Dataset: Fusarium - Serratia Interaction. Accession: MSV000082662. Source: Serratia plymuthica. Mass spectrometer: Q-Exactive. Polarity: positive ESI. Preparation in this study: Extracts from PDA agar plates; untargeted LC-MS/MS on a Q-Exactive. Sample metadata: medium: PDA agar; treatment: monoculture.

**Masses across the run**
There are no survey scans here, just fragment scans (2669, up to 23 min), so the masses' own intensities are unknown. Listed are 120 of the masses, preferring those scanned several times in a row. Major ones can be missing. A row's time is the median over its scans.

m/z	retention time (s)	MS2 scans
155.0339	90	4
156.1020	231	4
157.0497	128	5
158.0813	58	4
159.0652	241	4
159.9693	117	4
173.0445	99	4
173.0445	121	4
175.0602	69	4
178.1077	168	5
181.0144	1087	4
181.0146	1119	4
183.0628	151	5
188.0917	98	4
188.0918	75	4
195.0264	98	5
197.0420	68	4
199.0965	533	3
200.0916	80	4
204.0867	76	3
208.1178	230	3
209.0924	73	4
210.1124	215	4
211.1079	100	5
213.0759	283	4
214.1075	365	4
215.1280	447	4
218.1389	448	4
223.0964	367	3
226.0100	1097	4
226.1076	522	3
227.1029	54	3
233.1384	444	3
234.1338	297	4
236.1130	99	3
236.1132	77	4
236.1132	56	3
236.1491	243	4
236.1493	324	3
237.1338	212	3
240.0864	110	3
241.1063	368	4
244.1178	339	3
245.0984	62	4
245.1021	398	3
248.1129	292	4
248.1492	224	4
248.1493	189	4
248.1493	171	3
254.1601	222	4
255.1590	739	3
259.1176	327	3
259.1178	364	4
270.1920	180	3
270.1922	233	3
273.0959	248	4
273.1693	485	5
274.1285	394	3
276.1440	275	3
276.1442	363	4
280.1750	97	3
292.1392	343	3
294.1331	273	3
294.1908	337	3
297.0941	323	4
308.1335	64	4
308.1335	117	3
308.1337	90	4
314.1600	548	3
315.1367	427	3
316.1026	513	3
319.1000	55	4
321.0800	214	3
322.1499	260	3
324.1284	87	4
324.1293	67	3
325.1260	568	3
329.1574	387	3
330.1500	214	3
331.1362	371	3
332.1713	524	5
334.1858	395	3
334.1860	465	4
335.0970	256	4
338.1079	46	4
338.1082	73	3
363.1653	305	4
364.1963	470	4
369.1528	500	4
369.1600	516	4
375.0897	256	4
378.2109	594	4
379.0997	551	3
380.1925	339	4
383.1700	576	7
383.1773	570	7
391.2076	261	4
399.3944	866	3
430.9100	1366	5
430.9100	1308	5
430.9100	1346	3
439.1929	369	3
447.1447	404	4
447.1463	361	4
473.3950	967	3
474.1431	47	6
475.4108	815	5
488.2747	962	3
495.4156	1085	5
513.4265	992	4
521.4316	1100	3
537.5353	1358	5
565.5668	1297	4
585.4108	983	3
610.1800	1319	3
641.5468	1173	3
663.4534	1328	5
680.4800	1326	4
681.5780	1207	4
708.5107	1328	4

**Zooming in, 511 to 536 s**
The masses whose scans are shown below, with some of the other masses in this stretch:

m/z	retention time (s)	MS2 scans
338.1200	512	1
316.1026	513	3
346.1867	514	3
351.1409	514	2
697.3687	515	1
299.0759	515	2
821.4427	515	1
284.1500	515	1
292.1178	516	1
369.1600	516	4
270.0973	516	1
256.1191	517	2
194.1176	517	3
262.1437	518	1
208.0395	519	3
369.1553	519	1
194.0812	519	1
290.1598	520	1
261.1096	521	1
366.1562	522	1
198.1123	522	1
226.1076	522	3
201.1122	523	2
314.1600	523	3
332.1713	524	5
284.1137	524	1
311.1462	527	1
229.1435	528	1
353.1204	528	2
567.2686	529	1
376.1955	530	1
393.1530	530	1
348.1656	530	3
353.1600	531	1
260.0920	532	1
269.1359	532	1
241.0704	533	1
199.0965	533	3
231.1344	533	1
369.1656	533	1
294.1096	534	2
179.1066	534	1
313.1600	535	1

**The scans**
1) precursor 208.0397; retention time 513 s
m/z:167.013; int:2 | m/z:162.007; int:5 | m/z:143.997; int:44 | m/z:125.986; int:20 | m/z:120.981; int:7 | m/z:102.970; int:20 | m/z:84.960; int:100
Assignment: Likely calcium adduct ion: CaC7H10N3O2+.

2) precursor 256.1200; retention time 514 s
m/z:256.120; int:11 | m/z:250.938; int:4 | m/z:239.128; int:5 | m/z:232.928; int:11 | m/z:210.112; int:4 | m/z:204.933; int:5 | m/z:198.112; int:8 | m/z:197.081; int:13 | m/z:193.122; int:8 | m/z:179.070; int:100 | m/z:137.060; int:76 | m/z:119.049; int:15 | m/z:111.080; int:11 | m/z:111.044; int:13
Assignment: Tentative composition C12H18NO5+.
Peak formulas, by exact mass: 256.120 precursor; 198.112 C10H16NO3+ (C2H2O2 lost); 197.081 C10H13O4+ (C2H5NO lost); 179.070 C10H11O3+ (C2H7NO2 lost); 137.060 C8H9O2+ (C4H9NO3 lost); 119.049 C8H7O+ (C4H11NO4 lost); 111.080 C7H11O+ (C5H7NO4 lost); 111.044 C6H7O2+ (C6H11NO3 lost)

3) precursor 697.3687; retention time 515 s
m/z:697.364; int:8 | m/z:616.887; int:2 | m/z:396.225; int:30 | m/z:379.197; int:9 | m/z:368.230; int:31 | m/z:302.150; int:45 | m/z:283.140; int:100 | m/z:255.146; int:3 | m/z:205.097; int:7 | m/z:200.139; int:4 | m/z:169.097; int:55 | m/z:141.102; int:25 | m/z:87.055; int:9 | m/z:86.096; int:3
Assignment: Ion C34H49N8O8+, likely [M+H]+ of C34H48N8O8; structure open. Likely class: Polypeptides.
Peak formulas, by exact mass: 697.364 precursor; 396.225 C18H30N5O5+; 302.150 C16H20N3O3+; 205.097 C11H13N2O2+; 169.097 C8H13N2O2+; 141.102 C7H13N2O+; 87.055 C3H7N2O+
Chance of each structure for C34H48N8O8 [M+H]+: CCC(C)C(NC(=O)C(CC(N)=O)NC(=O)C(C)NC(=O)C1CCCN1)C(=O)N1CCCC1C(=O)NC(Cc1c[nH]c2ccccc12)C(=O)O (in silico): 17%; other: 83%

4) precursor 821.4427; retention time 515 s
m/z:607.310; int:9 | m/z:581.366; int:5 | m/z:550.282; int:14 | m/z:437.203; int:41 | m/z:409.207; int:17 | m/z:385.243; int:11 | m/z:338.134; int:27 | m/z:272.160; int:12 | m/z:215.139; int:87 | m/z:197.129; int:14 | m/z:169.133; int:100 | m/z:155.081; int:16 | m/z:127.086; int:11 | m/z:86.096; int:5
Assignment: Ion C38H61N8O12+, likely [M+H]+ of C38H60N8O12; structure open.
Peak formulas, by exact mass: 272.160 C12H22N3O4+; 215.139 C10H19N2O3+; 197.129 C10H17N2O2+; 169.133 C9H17N2O+; 155.081 C7H11N2O2+; 127.086 C6H11N2O+; 86.096 C5H12N+
Chance of each structure for C38H60N8O12 [M+H]+: CC(C)CC(NC(=O)C(NC(=O)C1CCCN1C(=O)C(CCC(=O)O)NC(=O)C1CCC(=O)N1)C(C)C)C(=O)NCC(=O)N1CCCC1C(=O)NC(C(=O)O)C(C)C (in silico): 20%; other: 80%

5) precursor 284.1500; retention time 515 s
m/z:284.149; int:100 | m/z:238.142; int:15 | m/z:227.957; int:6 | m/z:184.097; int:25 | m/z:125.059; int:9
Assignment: Tentative composition C14H22NO5+.
Peak formulas, by exact mass: 284.149 precursor; 184.097 C9H14NO3+ (C5H8O2 lost); 125.059 C7H9O2+ (C7H13NO3 lost)

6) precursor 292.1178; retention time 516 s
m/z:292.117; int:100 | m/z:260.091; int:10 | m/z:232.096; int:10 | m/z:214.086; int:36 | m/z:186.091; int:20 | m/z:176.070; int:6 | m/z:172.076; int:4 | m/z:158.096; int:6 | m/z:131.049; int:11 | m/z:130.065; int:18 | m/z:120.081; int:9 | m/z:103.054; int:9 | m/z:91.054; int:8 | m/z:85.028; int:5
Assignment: Composition C15H18NO5+; not identified further. Likely class: Carboxylic acids and derivatives.
Peak formulas, by exact mass: 292.117 precursor; 260.091 C14H14NO4+ (CH4O lost); 232.096 C13H14NO3+ (C2H4O2 lost); 214.086 C13H12NO2+ (C2H6O3 lost); 186.091 C12H12NO+ (C3H6O4 lost); 176.070 C10H10NO2+ (C5H8O3 lost); 172.076 C11H10NO+ (C4H8O4 lost); 158.096 C11H12N+ (C4H6O5 lost); 131.049 C9H7O+ (C6H11NO4 lost); 130.065 C9H8N+ (C6H10O5 lost); 120.081 C8H10N+ (C7H8O5 lost); 103.054 C8H7+ (C7H11NO5 lost); 91.054 C7H7+; 85.028 C4H5O2+

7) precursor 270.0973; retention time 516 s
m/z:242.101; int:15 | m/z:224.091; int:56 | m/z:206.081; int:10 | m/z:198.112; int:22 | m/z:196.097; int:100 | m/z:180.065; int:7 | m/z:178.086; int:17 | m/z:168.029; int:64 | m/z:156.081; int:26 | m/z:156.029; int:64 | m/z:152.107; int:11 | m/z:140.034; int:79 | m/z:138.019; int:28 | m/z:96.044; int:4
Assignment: Ion C12H16NO6+, likely [M+H]+ of C12H15NO6; structure open. Likely class: Carboxylic acids and derivatives.
Peak formulas, by exact mass: 224.091 C11H14NO4+ (CH2O2 lost); 206.081 C11H12NO3+ (CH2O2 + H2O lost); 198.112 C10H16NO3+ (C2O3 lost); 196.097 C10H14NO3+ (C2H2O3 lost); 180.065 C9H10NO3+ (C3H6O3 lost); 178.086 C10H12NO2+ (C2H4O4 lost); 168.029 C7H6NO4+ (C5H10O2 lost); 156.081 C11H10N+; 156.029 C6H6NO4+ (C6H10O2 lost); 152.107 C9H14NO+ (C3H2O5 lost); 140.034 C6H6NO3+ (C6H10O3 lost); 138.019 C6H4NO3+ (C6H12O3 lost); 96.044 C5H6NO+ (C7H10O5 lost)
Chance of each structure for C12H15NO6 [M+H]+: CC(C)CC(C(=O)O)N1C(=O)C=C(C(=O)O)CC1=O: 18%; other: 82%

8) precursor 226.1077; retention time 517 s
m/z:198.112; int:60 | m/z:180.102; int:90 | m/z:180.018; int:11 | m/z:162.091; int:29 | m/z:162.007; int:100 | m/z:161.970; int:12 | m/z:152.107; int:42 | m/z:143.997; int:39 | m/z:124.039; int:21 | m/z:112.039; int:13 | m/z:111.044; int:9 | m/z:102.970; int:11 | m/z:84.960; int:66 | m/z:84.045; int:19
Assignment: Ion C11H16NO4+, likely [M+H]+ of C11H15NO4; structure open. Likely class: Carboxylic acids and derivatives.
Peak formulas, by exact mass: 198.112 C10H16NO3+ (CO lost); 180.102 C10H14NO2+ (CH2O2 lost); 162.091 C10H12NO+ (CH2O2 + H2O lost); 152.107 C9H14NO+ (C2H2O3 lost); 124.039 C6H6NO2+ (C5H10O2 lost); 112.039 C5H6NO2+ (C6H10O2 lost); 111.044 C6H7O2+ (C5H9NO2 lost); 84.045 C4H6NO+ (C7H10O3 lost)
Chance of each structure for C11H15NO4 [M+H]+: CC(C)CC(C(=O)O)N(C=O)c1ccco1 (in silico): 15%; other: 85%

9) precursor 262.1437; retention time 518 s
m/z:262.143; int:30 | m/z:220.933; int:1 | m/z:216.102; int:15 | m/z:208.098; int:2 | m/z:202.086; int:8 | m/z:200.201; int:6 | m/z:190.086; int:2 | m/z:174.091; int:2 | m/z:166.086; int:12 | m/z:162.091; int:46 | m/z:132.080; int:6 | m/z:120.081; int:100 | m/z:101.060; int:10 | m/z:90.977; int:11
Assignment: Ion C15H20NO3+, likely [M+H]+ of C15H19NO3; structure open. Likely class: Carboxylic acids and derivatives.
Peak formulas, by exact mass: 262.143 precursor; 216.102 C13H14NO2+ (C2H6O lost); 202.086 C12H12NO2+ (C3H8O lost); 166.086 C9H12NO2+ (C6H8O lost); 162.091 C10H12NO+ (C5H8O2 lost); 132.080 C9H10N+ (C6H10O3 lost); 120.081 C8H10N+ (C7H10O3 lost); 101.060 C5H9O2+ (C10H11NO lost)

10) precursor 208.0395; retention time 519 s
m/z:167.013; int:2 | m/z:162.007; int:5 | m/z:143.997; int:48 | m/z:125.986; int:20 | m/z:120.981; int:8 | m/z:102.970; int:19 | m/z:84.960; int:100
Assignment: Likely calcium adduct ion: CaC7H10N3O2+.

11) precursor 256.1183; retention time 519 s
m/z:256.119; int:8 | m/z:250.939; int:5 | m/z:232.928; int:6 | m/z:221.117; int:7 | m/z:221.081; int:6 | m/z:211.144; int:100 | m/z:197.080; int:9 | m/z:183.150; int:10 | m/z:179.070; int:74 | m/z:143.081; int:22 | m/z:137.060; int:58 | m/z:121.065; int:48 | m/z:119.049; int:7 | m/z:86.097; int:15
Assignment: Tentative composition C12H18NO5+.
Peak formulas, by exact mass: 256.119 precursor; 221.081 C12H13O4+ (H2O + NH3 lost); 197.080 C10H13O4+ (C2H5NO lost); 179.070 C10H11O3+ (C2H7NO2 lost); 137.060 C8H9O2+ (C4H9NO3 lost); 121.065 C8H9O+ (C4H9NO4 lost); 119.049 C8H7O+ (C4H11NO4 lost); 86.097 C5H12N+ (C7H6O5 lost)

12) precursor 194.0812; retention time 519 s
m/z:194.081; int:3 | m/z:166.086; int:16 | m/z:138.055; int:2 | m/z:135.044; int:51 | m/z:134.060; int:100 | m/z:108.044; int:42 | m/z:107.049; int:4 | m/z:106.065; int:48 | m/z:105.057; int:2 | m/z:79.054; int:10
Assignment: Composition C10H12NO3+; not identified further.
Peak formulas, by exact mass: 194.081 precursor; 166.086 C9H12NO2+ (CO lost); 135.044 C8H7O2+ (C2H5NO lost); 134.060 C8H8NO+ (C2H4O2 lost); 108.044 C6H6NO+ (C4H6O2 lost); 106.065 C7H8N+ (C3H4O3 lost); 79.054 C6H7+ (C4H5NO3 lost)

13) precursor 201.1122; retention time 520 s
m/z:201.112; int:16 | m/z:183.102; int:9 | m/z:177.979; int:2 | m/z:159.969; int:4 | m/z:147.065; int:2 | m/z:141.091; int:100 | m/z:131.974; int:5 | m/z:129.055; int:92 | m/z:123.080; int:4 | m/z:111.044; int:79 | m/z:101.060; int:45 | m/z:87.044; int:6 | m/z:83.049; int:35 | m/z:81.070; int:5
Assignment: Composition C10H17O4+; not identified further.
Peak formulas, by exact mass: 201.112 precursor; 183.102 C10H15O3+ (H2O lost); 141.091 C8H13O2+ (C2H4O2 lost); 129.055 C6H9O3+ (C4H8O lost); 111.044 C6H7O2+ (C4H10O2 lost); 101.060 C5H9O2+ (C5H8O2 lost); 87.044 C4H7O2+ (C6H10O2 lost); 83.049 C5H7O+ (C5H10O3 lost); 81.070 C6H9+ (C4H8O4 lost)

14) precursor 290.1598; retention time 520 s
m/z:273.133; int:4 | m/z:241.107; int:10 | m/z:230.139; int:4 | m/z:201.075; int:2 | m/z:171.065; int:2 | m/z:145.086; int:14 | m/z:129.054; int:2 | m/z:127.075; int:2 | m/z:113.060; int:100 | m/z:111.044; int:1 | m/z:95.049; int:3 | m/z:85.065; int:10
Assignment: Composition C13H24NO6+; not identified further.
Peak formulas, by exact mass: 273.133 C13H21O6+ (NH3 lost); 241.107 C12H17O5+; 230.139 C11H20NO4+ (C2H4O2 lost); 145.086 C7H13O3+ (C6H11NO3 lost); 113.060 C6H9O2+ (C7H15NO4 lost); 85.065 C5H9O+

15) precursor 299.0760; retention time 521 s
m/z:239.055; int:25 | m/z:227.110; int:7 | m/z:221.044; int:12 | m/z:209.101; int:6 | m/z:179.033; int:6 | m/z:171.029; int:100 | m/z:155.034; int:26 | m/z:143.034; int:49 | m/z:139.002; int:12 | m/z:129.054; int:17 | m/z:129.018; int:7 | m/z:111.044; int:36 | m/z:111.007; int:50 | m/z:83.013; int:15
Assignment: Tentative composition C13H15O8+.
Peak formulas, by exact mass: 239.055 C11H11O6+ (C2H4O2 lost); 221.044 C11H9O5+ (C2H6O3 lost); 171.029 C7H7O5+ (C6H8O3 lost); 155.034 C7H7O4+ (C6H8O4 lost); 143.034 C6H7O4+ (C7H8O4 lost); 129.054 C6H9O3+ (C7H6O5 lost); 129.018 C5H5O4+ (C8H10O4 lost); 111.044 C6H7O2+ (C7H8O6 lost); 111.007 C5H3O3+ (C8H12O5 lost); 83.013 C4H3O2+

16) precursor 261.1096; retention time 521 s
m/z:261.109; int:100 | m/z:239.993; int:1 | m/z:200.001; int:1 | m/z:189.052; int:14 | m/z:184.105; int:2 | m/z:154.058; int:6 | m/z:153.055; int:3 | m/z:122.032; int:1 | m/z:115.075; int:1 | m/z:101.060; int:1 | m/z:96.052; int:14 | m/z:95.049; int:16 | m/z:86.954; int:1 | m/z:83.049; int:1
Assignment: Tentative composition C13H18NaO4+.
Peak formulas, by exact mass: 261.109 precursor; 189.052 C9H10NaO3+ (C4H8O lost); 153.055 C8H9O3+ (C5H9NaO lost); 115.075 C6H11O2+ (C7H7NaO2 lost); 101.060 C5H9O2+ (C8H9NaO2 lost); 95.049 C6H7O+ (C7H11NaO3 lost); 83.049 C5H7O+ (C8H11NaO3 lost)
Chance of each structure for C13H18O4 [M+Na]+: 2-(3,4-dimethoxyphenyl)-4-methyl-1,3-dioxane, COc1ccc(C2OCCC(C)O2)cc1OC: 12%; other: 88%

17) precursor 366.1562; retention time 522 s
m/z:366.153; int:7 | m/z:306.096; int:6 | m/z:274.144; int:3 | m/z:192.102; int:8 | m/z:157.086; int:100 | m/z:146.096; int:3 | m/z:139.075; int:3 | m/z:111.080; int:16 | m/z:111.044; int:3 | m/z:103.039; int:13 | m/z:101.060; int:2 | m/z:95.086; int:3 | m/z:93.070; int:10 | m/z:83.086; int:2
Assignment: Tentative formulas, best first: C18H24NO7+ 0.26. Low-mass fragments fit 157.086 C8H13O3+, 111.080 C7H11O+, 103.039 C4H7O3+, 93.070 C7H9+.

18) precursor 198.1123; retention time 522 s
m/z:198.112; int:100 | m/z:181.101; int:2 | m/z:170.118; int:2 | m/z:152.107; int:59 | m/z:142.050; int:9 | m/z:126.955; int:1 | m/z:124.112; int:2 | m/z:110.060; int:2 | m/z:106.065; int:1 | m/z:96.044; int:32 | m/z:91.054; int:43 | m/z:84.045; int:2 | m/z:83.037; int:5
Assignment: Composition C10H16NO3+; not identified further. Likely class: Carboxylic acids and derivatives. Possibly formed in the source.
Peak formulas, by exact mass: 198.112 precursor; 152.107 C9H14NO+ (CH2O2 lost); 142.050 C6H8NO3+ (C4H8 lost); 96.044 C5H6NO+ (C5H10O2 lost); 91.054 C7H7+ (C3H9NO3 lost)

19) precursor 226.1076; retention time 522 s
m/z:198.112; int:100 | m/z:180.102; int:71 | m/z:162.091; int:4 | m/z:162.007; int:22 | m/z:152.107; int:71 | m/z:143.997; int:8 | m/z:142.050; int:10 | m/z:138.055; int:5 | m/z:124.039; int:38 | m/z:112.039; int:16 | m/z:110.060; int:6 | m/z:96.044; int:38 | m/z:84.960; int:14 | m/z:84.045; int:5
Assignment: Ion C11H16NO4+, likely [M+H]+ of C11H15NO4; structure open. Likely class: Carboxylic acids and derivatives.
Peak formulas, by exact mass: 198.112 C10H16NO3+ (CO lost); 180.102 C10H14NO2+ (CH2O2 lost); 152.107 C9H14NO+ (C2H2O3 lost); 142.050 C6H8NO3+ (C5H8O lost); 138.055 C7H8NO2+ (C4H8O2 lost); 124.039 C6H6NO2+ (C5H10O2 lost); 112.039 C5H6NO2+ (C6H10O2 lost); 110.060 C6H8NO+ (C5H8O3 lost); 96.044 C5H6NO+ (C6H10O3 lost); 84.045 C4H6NO+ (C7H10O3 lost)
Chance of each structure for C11H15NO4 [M+H]+: CC(C)CC(C(=O)O)N(C=O)c1ccco1 (in silico): 15%; other: 85%

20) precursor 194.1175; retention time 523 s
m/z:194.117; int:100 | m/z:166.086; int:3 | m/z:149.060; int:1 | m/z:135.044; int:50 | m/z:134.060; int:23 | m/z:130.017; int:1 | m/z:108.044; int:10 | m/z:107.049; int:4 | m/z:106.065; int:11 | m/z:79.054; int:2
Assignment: Composition C11H16NO2+; not identified further.
Peak formulas, by exact mass: 194.117 precursor; 166.086 C9H12NO2+ (C2H4 lost); 135.044 C8H7O2+ (C3H9N lost); 134.060 C8H8NO+ (C3H8O lost); 108.044 C6H6NO+ (C5H10O lost); 107.049 C7H7O+ (C4H9NO lost); 106.065 C7H8N+ (C4H8O2 lost); 79.054 C6H7+ (C5H9NO2 lost)

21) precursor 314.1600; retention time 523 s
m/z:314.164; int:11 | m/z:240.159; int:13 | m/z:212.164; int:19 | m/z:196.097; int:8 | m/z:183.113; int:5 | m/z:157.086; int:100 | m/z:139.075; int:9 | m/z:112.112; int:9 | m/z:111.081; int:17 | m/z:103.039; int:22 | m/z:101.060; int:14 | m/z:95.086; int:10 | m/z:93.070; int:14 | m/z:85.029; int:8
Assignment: Composition C15H24NO6+; not identified further.
Peak formulas, by exact mass: 240.159 C13H22NO3+ (C2H2O3 lost); 212.164 C12H22NO2+ (C3H2O4 lost); 196.097 C10H14NO3+ (C5H10O3 lost); 157.086 C8H13O3+ (C7H11NO3 lost); 139.075 C8H11O2+ (C7H13NO4 lost); 112.112 C7H14N+; 111.081 C7H11O+; 103.039 C4H7O3+; 101.060 C5H9O2+; 95.086 C7H11+; 93.070 C7H9+; 85.029 C4H5O2+

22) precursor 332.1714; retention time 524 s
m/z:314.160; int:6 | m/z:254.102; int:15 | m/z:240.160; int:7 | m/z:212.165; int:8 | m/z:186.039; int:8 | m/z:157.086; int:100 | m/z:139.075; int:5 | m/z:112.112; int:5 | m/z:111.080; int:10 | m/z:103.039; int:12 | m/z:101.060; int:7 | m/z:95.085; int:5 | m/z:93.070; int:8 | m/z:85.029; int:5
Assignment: Ion C15H26NO7+, likely [M+H]+ of C15H25NO7; structure open.
Peak formulas, by exact mass: 314.160 C15H24NO6+ (H2O lost); 254.102 C12H16NO5+; 240.160 C13H22NO3+ (C2H4O4 lost); 212.165 C12H22NO2+ (C3H4O5 lost); 186.039 C7H8NO5+ (C8H18O2 lost); 157.086 C8H13O3+ (C7H13NO4 lost); 139.075 C8H11O2+ (C7H15NO5 lost); 112.112 C7H14N+; 111.080 C7H11O+; 103.039 C4H7O3+; 101.060 C5H9O2+; 95.085 C7H11+; 93.070 C7H9+; 85.029 C4H5O2+

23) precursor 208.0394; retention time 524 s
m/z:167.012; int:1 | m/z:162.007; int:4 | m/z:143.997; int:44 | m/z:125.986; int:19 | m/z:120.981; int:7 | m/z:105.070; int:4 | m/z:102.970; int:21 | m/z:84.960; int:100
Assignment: Likely calcium adduct ion: CaC7H10N3O2+.

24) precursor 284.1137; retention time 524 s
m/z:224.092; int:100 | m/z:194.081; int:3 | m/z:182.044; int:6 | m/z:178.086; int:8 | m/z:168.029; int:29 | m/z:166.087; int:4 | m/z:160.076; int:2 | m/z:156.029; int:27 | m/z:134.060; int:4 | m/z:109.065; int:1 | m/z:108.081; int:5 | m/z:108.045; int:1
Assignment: Ion C13H18NO6+, likely [M+H]+ of C13H17NO6; structure open.
Peak formulas, by exact mass: 224.092 C11H14NO4+ (C2H4O2 lost); 182.044 C8H8NO4+ (C5H10O2 lost); 178.086 C10H12NO2+ (C3H6O4 lost); 168.029 C7H6NO4+ (C6H12O2 lost); 156.029 C6H6NO4+ (C7H12O2 lost); 108.081 C7H10N+ (C6H8O6 lost)
Chance of each structure for C13H17NO6 [M+H]+: COC(=O)C(CC(C)C)NC(=O)c1cc(=O)c(O)co1 (in silico): 12%; other: 88%

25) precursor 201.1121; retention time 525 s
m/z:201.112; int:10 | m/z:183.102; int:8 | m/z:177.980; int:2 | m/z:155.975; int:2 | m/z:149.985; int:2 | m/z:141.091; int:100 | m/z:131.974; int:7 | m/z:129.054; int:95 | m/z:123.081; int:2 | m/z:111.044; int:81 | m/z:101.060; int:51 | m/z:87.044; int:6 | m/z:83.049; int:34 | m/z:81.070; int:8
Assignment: Composition C10H17O4+; not identified further.
Peak formulas, by exact mass: 201.112 precursor; 183.102 C10H15O3+ (H2O lost); 141.091 C8H13O2+ (C2H4O2 lost); 129.054 C6H9O3+ (C4H8O lost); 111.044 C6H7O2+ (C4H10O2 lost); 101.060 C5H9O2+ (C5H8O2 lost); 87.044 C4H7O2+ (C6H10O2 lost); 83.049 C5H7O+ (C5H10O3 lost); 81.070 C6H9+ (C4H8O4 lost)

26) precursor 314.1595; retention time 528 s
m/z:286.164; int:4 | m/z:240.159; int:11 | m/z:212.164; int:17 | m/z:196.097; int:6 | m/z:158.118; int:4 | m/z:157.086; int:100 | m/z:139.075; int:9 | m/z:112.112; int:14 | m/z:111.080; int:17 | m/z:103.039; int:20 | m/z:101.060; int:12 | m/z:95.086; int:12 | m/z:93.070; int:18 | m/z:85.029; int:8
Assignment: Comes out with scan 22, and the two masses fit one molecule, C15H25NO7, as [M+H]+ there and [M+H-H2O]+ here. The ion is then C15H24NO6+.
Peak formulas, by exact mass: 240.159 C13H22NO3+ (C2H2O3 lost); 212.164 C12H22NO2+ (C3H2O4 lost); 196.097 C10H14NO3+ (C5H10O3 lost); 158.118 C8H16NO2+ (C7H8O4 lost); 157.086 C8H13O3+ (C7H11NO3 lost); 139.075 C8H11O2+ (C7H13NO4 lost); 112.112 C7H14N+; 111.080 C7H11O+; 103.039 C4H7O3+; 101.060 C5H9O2+; 95.086 C7H11+; 93.070 C7H9+; 85.029 C4H5O2+

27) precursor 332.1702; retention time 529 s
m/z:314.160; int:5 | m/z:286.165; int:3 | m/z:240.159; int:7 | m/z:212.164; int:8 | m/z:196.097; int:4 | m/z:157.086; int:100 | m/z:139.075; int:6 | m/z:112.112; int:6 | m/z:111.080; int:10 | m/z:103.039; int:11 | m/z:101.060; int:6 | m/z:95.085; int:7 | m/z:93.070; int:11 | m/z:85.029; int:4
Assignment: Composition C15H26NO7+; not identified further.
Peak formulas, by exact mass: 314.160 C15H24NO6+ (H2O lost); 240.159 C13H22NO3+ (C2H4O4 lost); 212.164 C12H22NO2+ (C3H4O5 lost); 157.086 C8H13O3+ (C7H13NO4 lost); 139.075 C8H11O2+ (C7H15NO5 lost); 112.112 C7H14N+; 111.080 C7H11O+; 103.039 C4H7O3+; 101.060 C5H9O2+; 95.085 C7H11+; 93.070 C7H9+

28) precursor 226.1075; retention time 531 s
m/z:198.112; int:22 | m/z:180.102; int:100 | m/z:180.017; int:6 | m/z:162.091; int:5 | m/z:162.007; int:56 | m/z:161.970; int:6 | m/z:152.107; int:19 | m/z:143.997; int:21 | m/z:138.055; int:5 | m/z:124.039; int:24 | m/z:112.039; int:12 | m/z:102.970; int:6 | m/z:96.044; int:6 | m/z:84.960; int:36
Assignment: Ion C11H16NO4+, likely [M+H]+ of C11H15NO4; structure open. Likely class: Carboxylic acids and derivatives.
Peak formulas, by exact mass: 198.112 C10H16NO3+ (CO lost); 180.102 C10H14NO2+ (CH2O2 lost); 162.091 C10H12NO+ (CH2O2 + H2O lost); 152.107 C9H14NO+ (C2H2O3 lost); 138.055 C7H8NO2+ (C4H8O2 lost); 124.039 C6H6NO2+ (C5H10O2 lost); 112.039 C5H6NO2+ (C6H10O2 lost); 96.044 C5H6NO+ (C6H10O3 lost)
Chance of each structure for C11H15NO4 [M+H]+: CC(C)CC(C(=O)O)N(C=O)c1ccco1 (in silico): 15%; other: 85%

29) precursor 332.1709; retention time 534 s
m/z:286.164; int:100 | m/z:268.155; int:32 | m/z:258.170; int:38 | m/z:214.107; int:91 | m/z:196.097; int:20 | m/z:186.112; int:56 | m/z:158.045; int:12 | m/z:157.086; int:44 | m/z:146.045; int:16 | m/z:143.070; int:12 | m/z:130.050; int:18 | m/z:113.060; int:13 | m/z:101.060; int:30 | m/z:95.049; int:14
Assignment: Composition C15H26NO7+; not identified further. Likely class: Carboxylic acids and derivatives.
Peak formulas, by exact mass: 286.164 C14H24NO5+ (CH2O2 lost); 268.155 C14H22NO4+ (CH2O2 + H2O lost); 258.170 C13H24NO4+ (C2H2O3 lost); 214.107 C10H16NO4+ (C5H10O3 lost); 196.097 C10H14NO3+ (C5H12O4 lost); 186.112 C9H16NO3+ (C6H10O4 lost); 158.045 C6H8NO4+ (C9H18O3 lost); 157.086 C8H13O3+ (C7H13NO4 lost); 146.045 C5H8NO4+ (C10H18O3 lost); 143.070 C7H11O3+ (C8H15NO4 lost); 130.050 C5H8NO3+; 113.060 C6H9O2+; 101.060 C5H9O2+; 95.049 C6H7O+

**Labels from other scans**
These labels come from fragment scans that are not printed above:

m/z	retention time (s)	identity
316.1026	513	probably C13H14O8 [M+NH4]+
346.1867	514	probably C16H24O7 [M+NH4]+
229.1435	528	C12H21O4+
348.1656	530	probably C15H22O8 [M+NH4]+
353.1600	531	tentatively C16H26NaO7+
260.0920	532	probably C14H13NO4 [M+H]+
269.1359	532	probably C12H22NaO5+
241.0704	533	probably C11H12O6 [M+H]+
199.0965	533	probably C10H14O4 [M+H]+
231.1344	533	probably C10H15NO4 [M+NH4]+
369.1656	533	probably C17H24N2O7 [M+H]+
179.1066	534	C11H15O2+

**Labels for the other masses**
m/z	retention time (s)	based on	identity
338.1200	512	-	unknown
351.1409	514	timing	probably [M+Na]+ of the molecule that gives 346.1867 (C16H24O7)
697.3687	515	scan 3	probably C34H48N8O8 [M+H]+
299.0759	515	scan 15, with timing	probably [M+H]+ of the molecule that gives 316.1026 (C13H14O8)
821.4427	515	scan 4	probably C38H60N8O12 [M+H]+
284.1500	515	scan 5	tentatively C14H22NO5+
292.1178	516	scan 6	C15H18NO5+
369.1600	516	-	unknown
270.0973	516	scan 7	probably C12H15NO6 [M+H]+
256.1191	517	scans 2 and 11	tentatively C12H18NO5+
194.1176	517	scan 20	C11H16NO2+
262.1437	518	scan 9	probably C15H19NO3 [M+H]+
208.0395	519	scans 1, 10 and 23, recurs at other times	probably a calcium adduct ion (perhaps background, or a peak's tail)
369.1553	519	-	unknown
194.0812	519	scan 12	C10H12NO3+
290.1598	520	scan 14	C13H24NO6+
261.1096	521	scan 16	tentatively C13H18NaO4+
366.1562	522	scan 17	unknown
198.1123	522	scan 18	C10H16NO3+
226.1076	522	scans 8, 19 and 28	probably C11H15NO4 [M+H]+
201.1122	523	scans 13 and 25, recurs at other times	C10H17O4+ (perhaps background, or a peak's tail)
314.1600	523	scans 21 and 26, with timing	probably [M+H-H2O]+ of the molecule that gives 332.1713 (C15H25NO7)
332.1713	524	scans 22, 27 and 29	probably C15H25NO7 [M+H]+
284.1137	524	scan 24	probably C13H17NO6 [M+H]+
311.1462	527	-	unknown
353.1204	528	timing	probably [M+Na]+ of the molecule that gives 348.1656 (C15H22O8)
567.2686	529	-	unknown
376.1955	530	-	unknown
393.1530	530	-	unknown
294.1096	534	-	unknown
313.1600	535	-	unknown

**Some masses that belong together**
- At 513 s, 2 masses probably come from one molecule, C13H14O8: 316.1026 [M+NH4]+ and 299.0759 [M+H]+.
- At 514 s, 2 masses probably come from one molecule, C16H24O7: 346.1867 [M+NH4]+ and 351.1409 [M+Na]+.
- At 524 s, 2 masses probably come from one molecule, C15H25NO7: 332.1713 [M+H]+ and 314.1600 [M+H-H2O]+.
- At 530 s, 2 masses probably come from one molecule, C15H22O8: 348.1656 [M+NH4]+ and 353.1204 [M+Na]+.